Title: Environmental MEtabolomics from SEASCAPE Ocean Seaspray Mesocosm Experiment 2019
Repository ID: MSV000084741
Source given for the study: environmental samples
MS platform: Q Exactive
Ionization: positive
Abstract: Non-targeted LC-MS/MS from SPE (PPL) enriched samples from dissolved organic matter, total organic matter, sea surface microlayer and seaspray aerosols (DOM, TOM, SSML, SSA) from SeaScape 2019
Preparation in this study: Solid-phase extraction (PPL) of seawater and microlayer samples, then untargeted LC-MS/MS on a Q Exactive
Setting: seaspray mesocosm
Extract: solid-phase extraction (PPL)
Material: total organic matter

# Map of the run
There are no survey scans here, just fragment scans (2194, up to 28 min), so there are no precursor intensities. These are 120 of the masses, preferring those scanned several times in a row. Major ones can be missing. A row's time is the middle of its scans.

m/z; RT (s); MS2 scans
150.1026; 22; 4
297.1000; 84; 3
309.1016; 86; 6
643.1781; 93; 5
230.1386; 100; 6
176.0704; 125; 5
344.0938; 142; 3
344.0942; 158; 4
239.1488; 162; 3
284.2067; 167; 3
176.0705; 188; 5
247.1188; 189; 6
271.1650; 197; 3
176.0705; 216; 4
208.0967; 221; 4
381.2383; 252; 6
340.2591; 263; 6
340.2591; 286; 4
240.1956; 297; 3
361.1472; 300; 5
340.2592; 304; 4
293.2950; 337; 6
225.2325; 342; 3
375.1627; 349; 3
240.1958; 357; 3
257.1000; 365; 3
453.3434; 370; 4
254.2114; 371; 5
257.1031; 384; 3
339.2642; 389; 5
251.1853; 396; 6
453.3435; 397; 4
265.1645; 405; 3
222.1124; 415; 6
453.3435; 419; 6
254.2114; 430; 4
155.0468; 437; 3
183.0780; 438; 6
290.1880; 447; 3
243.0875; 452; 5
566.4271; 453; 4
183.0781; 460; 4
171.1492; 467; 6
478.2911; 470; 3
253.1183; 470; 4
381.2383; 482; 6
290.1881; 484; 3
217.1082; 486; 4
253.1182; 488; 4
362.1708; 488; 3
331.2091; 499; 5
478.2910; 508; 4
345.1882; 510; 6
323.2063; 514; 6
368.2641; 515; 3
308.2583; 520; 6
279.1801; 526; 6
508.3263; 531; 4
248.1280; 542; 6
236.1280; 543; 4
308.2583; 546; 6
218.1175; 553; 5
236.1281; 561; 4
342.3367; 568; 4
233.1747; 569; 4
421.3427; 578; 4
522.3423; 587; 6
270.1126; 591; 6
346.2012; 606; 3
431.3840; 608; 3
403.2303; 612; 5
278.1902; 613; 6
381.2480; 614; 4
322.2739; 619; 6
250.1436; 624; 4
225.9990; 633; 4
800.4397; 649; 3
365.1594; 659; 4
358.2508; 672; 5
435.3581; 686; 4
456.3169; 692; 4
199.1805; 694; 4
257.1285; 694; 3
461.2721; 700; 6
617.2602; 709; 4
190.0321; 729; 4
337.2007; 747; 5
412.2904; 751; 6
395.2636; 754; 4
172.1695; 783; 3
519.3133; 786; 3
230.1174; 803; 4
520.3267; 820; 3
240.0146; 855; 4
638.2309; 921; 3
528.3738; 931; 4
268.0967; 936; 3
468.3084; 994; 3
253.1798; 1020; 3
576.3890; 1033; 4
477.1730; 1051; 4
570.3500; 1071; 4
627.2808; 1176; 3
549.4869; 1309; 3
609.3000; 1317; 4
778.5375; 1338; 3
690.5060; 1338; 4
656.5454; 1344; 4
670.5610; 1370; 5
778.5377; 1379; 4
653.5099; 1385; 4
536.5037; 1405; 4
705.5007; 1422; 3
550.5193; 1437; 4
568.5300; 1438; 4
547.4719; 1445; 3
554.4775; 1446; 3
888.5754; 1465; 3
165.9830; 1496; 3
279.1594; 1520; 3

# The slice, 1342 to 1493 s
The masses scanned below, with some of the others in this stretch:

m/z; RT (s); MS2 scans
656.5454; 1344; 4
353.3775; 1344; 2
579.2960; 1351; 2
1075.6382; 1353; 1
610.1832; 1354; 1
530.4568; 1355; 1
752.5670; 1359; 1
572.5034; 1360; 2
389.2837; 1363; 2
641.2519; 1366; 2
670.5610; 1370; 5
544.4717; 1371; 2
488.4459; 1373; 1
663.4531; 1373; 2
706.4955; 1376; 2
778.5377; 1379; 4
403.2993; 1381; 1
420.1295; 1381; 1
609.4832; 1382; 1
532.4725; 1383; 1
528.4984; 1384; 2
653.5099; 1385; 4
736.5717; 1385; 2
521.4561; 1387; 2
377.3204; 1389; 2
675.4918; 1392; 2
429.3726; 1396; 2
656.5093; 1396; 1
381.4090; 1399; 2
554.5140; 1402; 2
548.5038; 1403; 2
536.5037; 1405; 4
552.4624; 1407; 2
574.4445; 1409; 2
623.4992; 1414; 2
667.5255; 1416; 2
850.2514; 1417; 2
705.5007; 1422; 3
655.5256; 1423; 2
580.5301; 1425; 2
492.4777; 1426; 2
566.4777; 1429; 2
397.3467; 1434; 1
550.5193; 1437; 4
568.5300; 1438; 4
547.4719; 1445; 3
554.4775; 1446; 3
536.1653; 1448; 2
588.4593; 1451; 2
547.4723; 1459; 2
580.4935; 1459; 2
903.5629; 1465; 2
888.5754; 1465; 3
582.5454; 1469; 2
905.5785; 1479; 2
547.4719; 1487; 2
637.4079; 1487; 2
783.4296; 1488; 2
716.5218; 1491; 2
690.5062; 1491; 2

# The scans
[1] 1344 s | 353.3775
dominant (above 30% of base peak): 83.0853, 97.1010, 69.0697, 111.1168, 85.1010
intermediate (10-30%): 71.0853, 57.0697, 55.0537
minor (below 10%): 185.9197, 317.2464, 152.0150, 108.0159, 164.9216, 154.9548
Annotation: Tentatively the lipid FOH 24:1 (C24H48O, [M+H]+).
Annotated peaks:
- 111.1168 = C8H15+
- 97.1010 = C7H13+
- 85.1010 = C6H13+
- 83.0853 = C6H11+
- 71.0853 = C5H11+
- 69.0697 = C5H9+
- 57.0697 = C4H9+
- 55.0537 = C4H7+

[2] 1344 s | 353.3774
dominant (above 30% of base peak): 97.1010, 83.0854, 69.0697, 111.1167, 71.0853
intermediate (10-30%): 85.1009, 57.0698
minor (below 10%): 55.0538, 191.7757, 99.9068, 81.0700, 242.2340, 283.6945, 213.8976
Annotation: Tentatively the lipid FOH 24:1 (C24H48O, [M+H]+).
Annotated peaks:
- 111.1167 = C8H15+
- 97.1010 = C7H13+
- 85.1009 = C6H13+
- 83.0854 = C6H11+
- 81.0700 = C6H9+
- 71.0853 = C5H11+
- 69.0697 = C5H9+
- 57.0698 = C4H9+
- 55.0538 = C4H7+

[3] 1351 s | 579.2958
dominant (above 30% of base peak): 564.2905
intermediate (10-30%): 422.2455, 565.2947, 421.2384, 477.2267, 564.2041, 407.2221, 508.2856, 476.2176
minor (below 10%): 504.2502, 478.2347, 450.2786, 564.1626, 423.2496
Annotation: Ion formula C35H39N4O4+; adduct and structure open. This scan alone may not settle the call.

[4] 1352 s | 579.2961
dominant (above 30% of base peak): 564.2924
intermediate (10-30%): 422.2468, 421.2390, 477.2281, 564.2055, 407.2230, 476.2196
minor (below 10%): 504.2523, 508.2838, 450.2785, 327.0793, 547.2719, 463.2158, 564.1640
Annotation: Ion formula C35H39N4O4+; adduct and structure open. This scan alone may not settle the call. Some main peaks are unassigned, so the spectrum may be mixed.

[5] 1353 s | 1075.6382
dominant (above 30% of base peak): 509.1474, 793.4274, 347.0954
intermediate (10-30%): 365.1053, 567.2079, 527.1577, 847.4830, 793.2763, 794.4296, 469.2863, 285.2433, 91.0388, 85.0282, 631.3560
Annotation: Small ions: 91.0388 C3H7O3+, 85.0282 C4H5O2+.

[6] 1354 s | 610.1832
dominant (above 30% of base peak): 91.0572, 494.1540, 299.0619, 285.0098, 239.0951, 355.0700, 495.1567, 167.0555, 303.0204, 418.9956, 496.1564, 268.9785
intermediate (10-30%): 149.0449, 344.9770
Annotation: Reads as siloxane background ion.

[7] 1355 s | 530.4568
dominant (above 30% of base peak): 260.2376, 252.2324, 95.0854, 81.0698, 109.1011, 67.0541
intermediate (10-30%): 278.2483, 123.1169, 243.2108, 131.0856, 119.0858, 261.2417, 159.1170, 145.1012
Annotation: Likely formula C34H59NO3 ([M+H]+, ion C34H60NO3+). Class: Fatty Acyls.
Annotated peaks:
- 278.2483 = C18H32NO+
- 260.2376 = C18H30N+
- 252.2324 = C16H30NO+
- 243.2108 = C18H27+
- 159.1170 = C12H15+
- 145.1012 = C11H13+
- 131.0856 = C10H11+
- 123.1169 = C9H15+
- 119.0858 = C9H11+
- 109.1011 = C8H13+
- 95.0854 = C7H11+
- 81.0698 = C6H9+
- 67.0541 = C5H7+

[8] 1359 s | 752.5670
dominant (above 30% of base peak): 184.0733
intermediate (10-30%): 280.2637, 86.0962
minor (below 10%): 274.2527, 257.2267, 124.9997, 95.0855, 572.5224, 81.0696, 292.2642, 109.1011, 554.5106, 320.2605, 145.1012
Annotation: Small ions: 95.0855 C7H11+, 86.0962 C5H12N+, 81.0696 C6H9+.

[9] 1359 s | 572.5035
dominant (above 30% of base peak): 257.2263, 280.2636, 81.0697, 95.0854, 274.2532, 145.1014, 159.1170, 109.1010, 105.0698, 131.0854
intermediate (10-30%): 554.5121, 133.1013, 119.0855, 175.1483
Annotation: Best ion formula, uncertain: C37H66NO3+.
Annotated peaks:
- 280.2636 = C18H34NO+
- 274.2532 = C19H32N+
- 257.2263 = C19H29+
- 175.1483 = C13H19+
- 159.1170 = C12H15+
- 145.1014 = C11H13+
- 133.1013 = C10H13+
- 131.0854 = C10H11+
- 119.0855 = C9H11+
- 109.1010 = C8H13+
- 105.0698 = C8H9+
- 95.0854 = C7H11+
- 81.0697 = C6H9+

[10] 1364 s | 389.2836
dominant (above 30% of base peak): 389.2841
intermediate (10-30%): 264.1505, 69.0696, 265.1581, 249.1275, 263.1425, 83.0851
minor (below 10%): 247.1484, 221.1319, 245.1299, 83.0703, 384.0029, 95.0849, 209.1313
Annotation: Tentative formulas, best first: C28H37O+ 0.88. If C28H37O+: peaks explained: 265.1581 C19H21O+, 263.1425 C19H19O+, 249.1275 C18H17O+, 247.1484 C19H19+, 221.1319 C17H17+, 95.0849 C7H11+, 83.0851 C6H11+, 69.0696 C5H9+.

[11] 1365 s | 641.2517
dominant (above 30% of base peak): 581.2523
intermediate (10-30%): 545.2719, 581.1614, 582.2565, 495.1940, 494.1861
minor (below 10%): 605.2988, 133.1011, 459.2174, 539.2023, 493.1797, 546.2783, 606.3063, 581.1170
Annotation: Mass differences fit C6H10O4 to 495.1940. Small ions: 133.1011 C10H13+.

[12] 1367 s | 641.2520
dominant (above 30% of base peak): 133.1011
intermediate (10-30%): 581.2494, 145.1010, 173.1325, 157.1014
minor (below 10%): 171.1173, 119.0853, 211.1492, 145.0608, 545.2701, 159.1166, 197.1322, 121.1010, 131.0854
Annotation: Small ions: 173.1325 C13H17+, 159.1166 C12H15+, 157.1014 C12H13+, 145.1010 C11H13+, 145.0608 C5H9N2O3+, 133.1011 C10H13+, 131.0854 C10H11+, 121.1010 C9H13+, 119.0853 C9H11+.

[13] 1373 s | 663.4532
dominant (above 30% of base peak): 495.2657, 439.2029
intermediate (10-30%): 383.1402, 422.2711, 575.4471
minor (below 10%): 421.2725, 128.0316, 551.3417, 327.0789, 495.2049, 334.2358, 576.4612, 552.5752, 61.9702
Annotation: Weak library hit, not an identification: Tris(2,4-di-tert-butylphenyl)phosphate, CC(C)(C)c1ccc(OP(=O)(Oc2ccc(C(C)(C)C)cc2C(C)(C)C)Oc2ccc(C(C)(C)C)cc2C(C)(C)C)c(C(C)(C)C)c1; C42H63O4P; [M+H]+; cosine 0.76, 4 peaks.

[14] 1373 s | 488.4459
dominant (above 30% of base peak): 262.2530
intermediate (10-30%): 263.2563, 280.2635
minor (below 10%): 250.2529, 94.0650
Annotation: Probably Cer 32:3;O2, C32H59NO3, as [M+H-H2O]+.
Annotated peaks:
- 280.2635 = C18H34NO+
- 262.2530 = C18H32N+
- 250.2529 = C17H32N+
- 94.0650 = C6H8N+

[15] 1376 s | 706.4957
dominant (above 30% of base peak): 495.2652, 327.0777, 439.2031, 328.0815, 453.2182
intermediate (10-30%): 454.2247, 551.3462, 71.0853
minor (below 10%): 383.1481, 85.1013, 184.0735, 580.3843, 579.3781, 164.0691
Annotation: Small ions: 85.1013 C6H13+, 71.0853 C5H11+.

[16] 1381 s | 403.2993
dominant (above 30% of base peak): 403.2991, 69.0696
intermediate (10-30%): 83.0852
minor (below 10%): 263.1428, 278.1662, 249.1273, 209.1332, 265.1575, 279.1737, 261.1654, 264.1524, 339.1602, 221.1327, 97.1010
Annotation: Tentative formulas, best first: C29H39O+ 0.64. If C29H39O+: fragment formulas: 279.1737 C20H23O+, 263.1428 C19H19O+, 249.1273 C18H17O+, 221.1327 C17H17+, 209.1332 C16H17+, 97.1010 C7H13+, 83.0852 C6H11+, 69.0696 C5H9+.

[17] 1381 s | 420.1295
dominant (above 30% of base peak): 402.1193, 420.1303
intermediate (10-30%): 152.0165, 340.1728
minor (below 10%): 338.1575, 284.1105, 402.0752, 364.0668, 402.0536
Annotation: Likely formula C21H25NO4S2 ([M+H]+, ion C21H26NO4S2+).
Annotated peaks:
- 420.1303 = C21H26NO4S2+ precursor
- 402.1193 = C21H24NO3S2+ (loss of H2O)
- 364.0668 = C17H18NO4S2+ (loss of C4H8)
- 340.1728 = C21H26NOS+ (loss of SO3)
- 338.1575 = C21H24NOS+ (loss of H2O3S)
- 284.1105 = C17H18NOS+
- 152.0165 = C7H6NOS+

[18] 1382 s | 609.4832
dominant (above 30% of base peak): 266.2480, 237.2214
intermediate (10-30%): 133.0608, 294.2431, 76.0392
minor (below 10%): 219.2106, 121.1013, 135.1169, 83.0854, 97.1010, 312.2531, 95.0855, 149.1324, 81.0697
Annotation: Best ion formula, uncertain: C35H65N2O6+.
Annotated peaks:
- 312.2531 = C18H34NO3+
- 294.2431 = C18H32NO2+
- 266.2480 = C17H32NO+
- 237.2214 = C16H29O+
- 219.2106 = C16H27+
- 149.1324 = C11H17+
- 135.1169 = C10H15+
- 133.0608 = C4H9N2O3+
- 121.1013 = C9H13+
- 97.1010 = C7H13+
- 95.0855 = C7H11+
- 83.0854 = C6H11+
- 81.0697 = C6H9+
- 76.0392 = C2H6NO2+

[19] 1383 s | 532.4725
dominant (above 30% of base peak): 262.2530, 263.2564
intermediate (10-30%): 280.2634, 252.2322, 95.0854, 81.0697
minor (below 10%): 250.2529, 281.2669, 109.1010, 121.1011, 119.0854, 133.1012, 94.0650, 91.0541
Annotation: Tentatively the lipid Cer 34:4;O2 (C34H61NO3, [M+H]+).
Annotated peaks:
- 280.2634 = C18H34NO+
- 262.2530 = C18H32N+
- 252.2322 = C16H30NO+
- 250.2529 = C17H32N+
- 133.1012 = C10H13+
- 121.1011 = C9H13+
- 119.0854 = C9H11+
- 109.1010 = C8H13+
- 95.0854 = C7H11+
- 94.0650 = C6H8N+
- 91.0541 = C7H7+
- 81.0697 = C6H9+

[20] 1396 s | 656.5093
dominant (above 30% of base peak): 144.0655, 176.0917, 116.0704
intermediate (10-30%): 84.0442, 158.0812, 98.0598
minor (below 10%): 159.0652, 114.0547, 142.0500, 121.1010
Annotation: Tentative formulas, best first: C37H70NO8+ 0.88. If C37H70NO8+: fragments: 176.0917 C7H14NO4+, 159.0652 C7H11O4+, 158.0812 C7H12NO3+, 144.0655 C6H10NO3+, 142.0500 C6H8NO3+, 116.0704 C5H10NO2+, 114.0547 C5H8NO2+, 98.0598 C5H8NO+, 84.0442 C4H6NO+.

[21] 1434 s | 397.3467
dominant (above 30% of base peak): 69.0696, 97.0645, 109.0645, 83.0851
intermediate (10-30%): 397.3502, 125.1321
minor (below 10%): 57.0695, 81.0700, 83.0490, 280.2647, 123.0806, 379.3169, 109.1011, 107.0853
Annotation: [M+H]+ of C28H44O; a weak lead is CC(C)C(C)C=CC(C)C1CCC2C3CCC4=CC(=O)CCC4(C)C3CCC12C or something close to it.
Possible structures for C28H44O [M+H]+ (probability):
- CC(C)C(C)C=CC(C)C1CCC2C3CCC4=CC(=O)CCC4(C)C3CCC12C (31%)
- CCC(C=CCC1CCC2C3CCC4=CC(=O)CCC4(C)C3CCC12C)C(C)C (7%)
- CC(C)CC=CC(C)C1CCC2(C)C3CCC4=CC(=O)CCC4(C)C3CCC12C (5%)
- C=C1CCC(=O)CC1=CCC1CCCC2(C)C(C(C)C=CC(C)C(C)C)CCC12 (in silico) (5%)
- not listed (52%)
Annotated peaks:
- 397.3502 = C28H45O+ precursor
- 125.1321 = C9H17+
- 123.0806 = C8H11O+
- 109.1011 = C8H13+
- 109.0645 = C7H9O+
- 107.0853 = C8H11+
- 97.0645 = C6H9O+
- 83.0851 = C6H11+
- 83.0490 = C5H7O+
- 81.0700 = C6H9+
- 69.0696 = C5H9+
- 57.0695 = C4H9+

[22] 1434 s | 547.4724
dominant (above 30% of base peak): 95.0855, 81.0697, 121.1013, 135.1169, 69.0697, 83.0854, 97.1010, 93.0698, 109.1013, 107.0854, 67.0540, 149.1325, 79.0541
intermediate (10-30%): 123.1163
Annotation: Best ion formula, uncertain: C35H63O4+.
Annotated peaks:
- 149.1325 = C11H17+
- 135.1169 = C10H15+
- 123.1163 = C9H15+
- 121.1013 = C9H13+
- 109.1013 = C8H13+
- 107.0854 = C8H11+
- 97.1010 = C7H13+
- 95.0855 = C7H11+
- 93.0698 = C7H9+
- 83.0854 = C6H11+
- 81.0697 = C6H9+
- 79.0541 = C6H7+
- 69.0697 = C5H9+
- 67.0540 = C5H7+

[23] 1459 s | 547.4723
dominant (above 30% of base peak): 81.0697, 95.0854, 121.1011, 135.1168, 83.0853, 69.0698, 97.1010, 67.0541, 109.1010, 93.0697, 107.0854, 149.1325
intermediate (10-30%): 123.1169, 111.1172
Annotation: Best ion formula, uncertain: C35H63O4+.
Annotated peaks:
- 149.1325 = C11H17+
- 135.1168 = C10H15+
- 123.1169 = C9H15+
- 121.1011 = C9H13+
- 111.1172 = C8H15+
- 109.1010 = C8H13+
- 107.0854 = C8H11+
- 97.1010 = C7H13+
- 95.0854 = C7H11+
- 93.0697 = C7H9+
- 83.0853 = C6H11+
- 81.0697 = C6H9+
- 69.0698 = C5H9+
- 67.0541 = C5H7+

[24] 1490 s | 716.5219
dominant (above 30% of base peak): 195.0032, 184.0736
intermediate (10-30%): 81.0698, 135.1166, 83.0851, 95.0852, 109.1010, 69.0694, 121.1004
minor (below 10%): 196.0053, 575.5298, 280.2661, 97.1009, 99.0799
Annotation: Best ion formula, uncertain: C39H75NO8P+. Class: Glycerophospholipids.
Annotated peaks:
- 184.0736 = C5H15NO4P+
- 135.1166 = C10H15+
- 121.1004 = C9H13+
- 109.1010 = C8H13+
- 99.0799 = C6H11O+
- 97.1009 = C7H13+
- 95.0852 = C7H11+
- 83.0851 = C6H11+
- 81.0698 = C6H9+
- 69.0694 = C5H9+

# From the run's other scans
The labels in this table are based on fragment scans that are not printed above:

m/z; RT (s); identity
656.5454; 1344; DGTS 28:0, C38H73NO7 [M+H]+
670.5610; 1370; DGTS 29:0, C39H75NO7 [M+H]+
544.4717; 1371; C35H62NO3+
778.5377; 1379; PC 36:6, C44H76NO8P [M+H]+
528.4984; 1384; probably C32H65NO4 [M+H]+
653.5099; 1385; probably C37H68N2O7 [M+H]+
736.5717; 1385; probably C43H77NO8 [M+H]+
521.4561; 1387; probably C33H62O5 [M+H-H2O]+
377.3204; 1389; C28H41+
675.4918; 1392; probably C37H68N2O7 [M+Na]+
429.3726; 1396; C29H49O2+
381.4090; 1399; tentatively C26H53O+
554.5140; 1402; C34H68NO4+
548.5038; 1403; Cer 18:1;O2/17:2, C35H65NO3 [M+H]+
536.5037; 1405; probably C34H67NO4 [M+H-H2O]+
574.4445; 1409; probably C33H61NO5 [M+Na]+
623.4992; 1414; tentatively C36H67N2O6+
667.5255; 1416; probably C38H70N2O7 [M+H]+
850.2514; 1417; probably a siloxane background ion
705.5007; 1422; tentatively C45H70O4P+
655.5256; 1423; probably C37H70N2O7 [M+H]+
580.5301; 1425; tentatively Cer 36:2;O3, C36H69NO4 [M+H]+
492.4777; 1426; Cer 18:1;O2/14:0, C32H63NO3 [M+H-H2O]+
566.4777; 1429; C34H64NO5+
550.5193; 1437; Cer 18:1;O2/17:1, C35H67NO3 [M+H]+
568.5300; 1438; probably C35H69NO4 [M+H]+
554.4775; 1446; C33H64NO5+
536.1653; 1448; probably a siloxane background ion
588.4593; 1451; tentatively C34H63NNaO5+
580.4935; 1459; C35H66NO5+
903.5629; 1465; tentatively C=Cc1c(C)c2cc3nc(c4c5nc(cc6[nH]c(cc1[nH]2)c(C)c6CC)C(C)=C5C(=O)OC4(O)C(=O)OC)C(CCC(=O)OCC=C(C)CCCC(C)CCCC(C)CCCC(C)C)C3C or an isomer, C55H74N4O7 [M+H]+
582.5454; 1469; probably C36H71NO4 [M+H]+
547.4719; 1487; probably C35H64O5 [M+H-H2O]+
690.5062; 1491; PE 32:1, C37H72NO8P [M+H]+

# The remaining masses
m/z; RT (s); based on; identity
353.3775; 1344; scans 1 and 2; tentatively FOH 24:1, C24H48O [M+H]+
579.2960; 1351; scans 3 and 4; probably C35H39N4O4+
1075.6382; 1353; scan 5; unassigned
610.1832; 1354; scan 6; probably a siloxane background ion
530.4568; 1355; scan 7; probably C34H59NO3 [M+H]+
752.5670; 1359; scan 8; unassigned
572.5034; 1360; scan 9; tentatively C37H66NO3+
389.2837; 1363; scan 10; unassigned
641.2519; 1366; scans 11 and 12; unassigned
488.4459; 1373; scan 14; likely Cer 32:3;O2, C32H59NO3 [M+H-H2O]+
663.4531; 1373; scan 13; unassigned
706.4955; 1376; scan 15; unassigned
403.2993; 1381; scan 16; unassigned
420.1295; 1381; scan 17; probably C21H25NO4S2 [M+H]+
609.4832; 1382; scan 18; tentatively C35H65N2O6+
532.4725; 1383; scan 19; tentatively Cer 34:4;O2, C34H61NO3 [M+H]+
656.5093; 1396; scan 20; unassigned
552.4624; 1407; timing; probably [M+H]+ of the molecule that gives 574.4445 (C33H61NO5)
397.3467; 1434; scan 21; tentatively CC(C)C(C)C=CC(C)C1CCC2C3CCC4=CC(=O)CCC4(C)C3CCC12C or an isomer, C28H44O [M+H]+
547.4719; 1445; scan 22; tentatively C35H63O4+
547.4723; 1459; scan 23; tentatively C35H63O4+
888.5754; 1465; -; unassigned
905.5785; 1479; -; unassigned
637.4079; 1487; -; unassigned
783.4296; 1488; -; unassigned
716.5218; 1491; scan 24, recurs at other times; tentatively C39H75NO8P+ (perhaps background, or a peak's tail)

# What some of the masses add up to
- At 1409 s, 2 masses probably come from one molecule, C33H61NO5: 574.4445 [M+Na]+ and 552.4624 [M+H]+.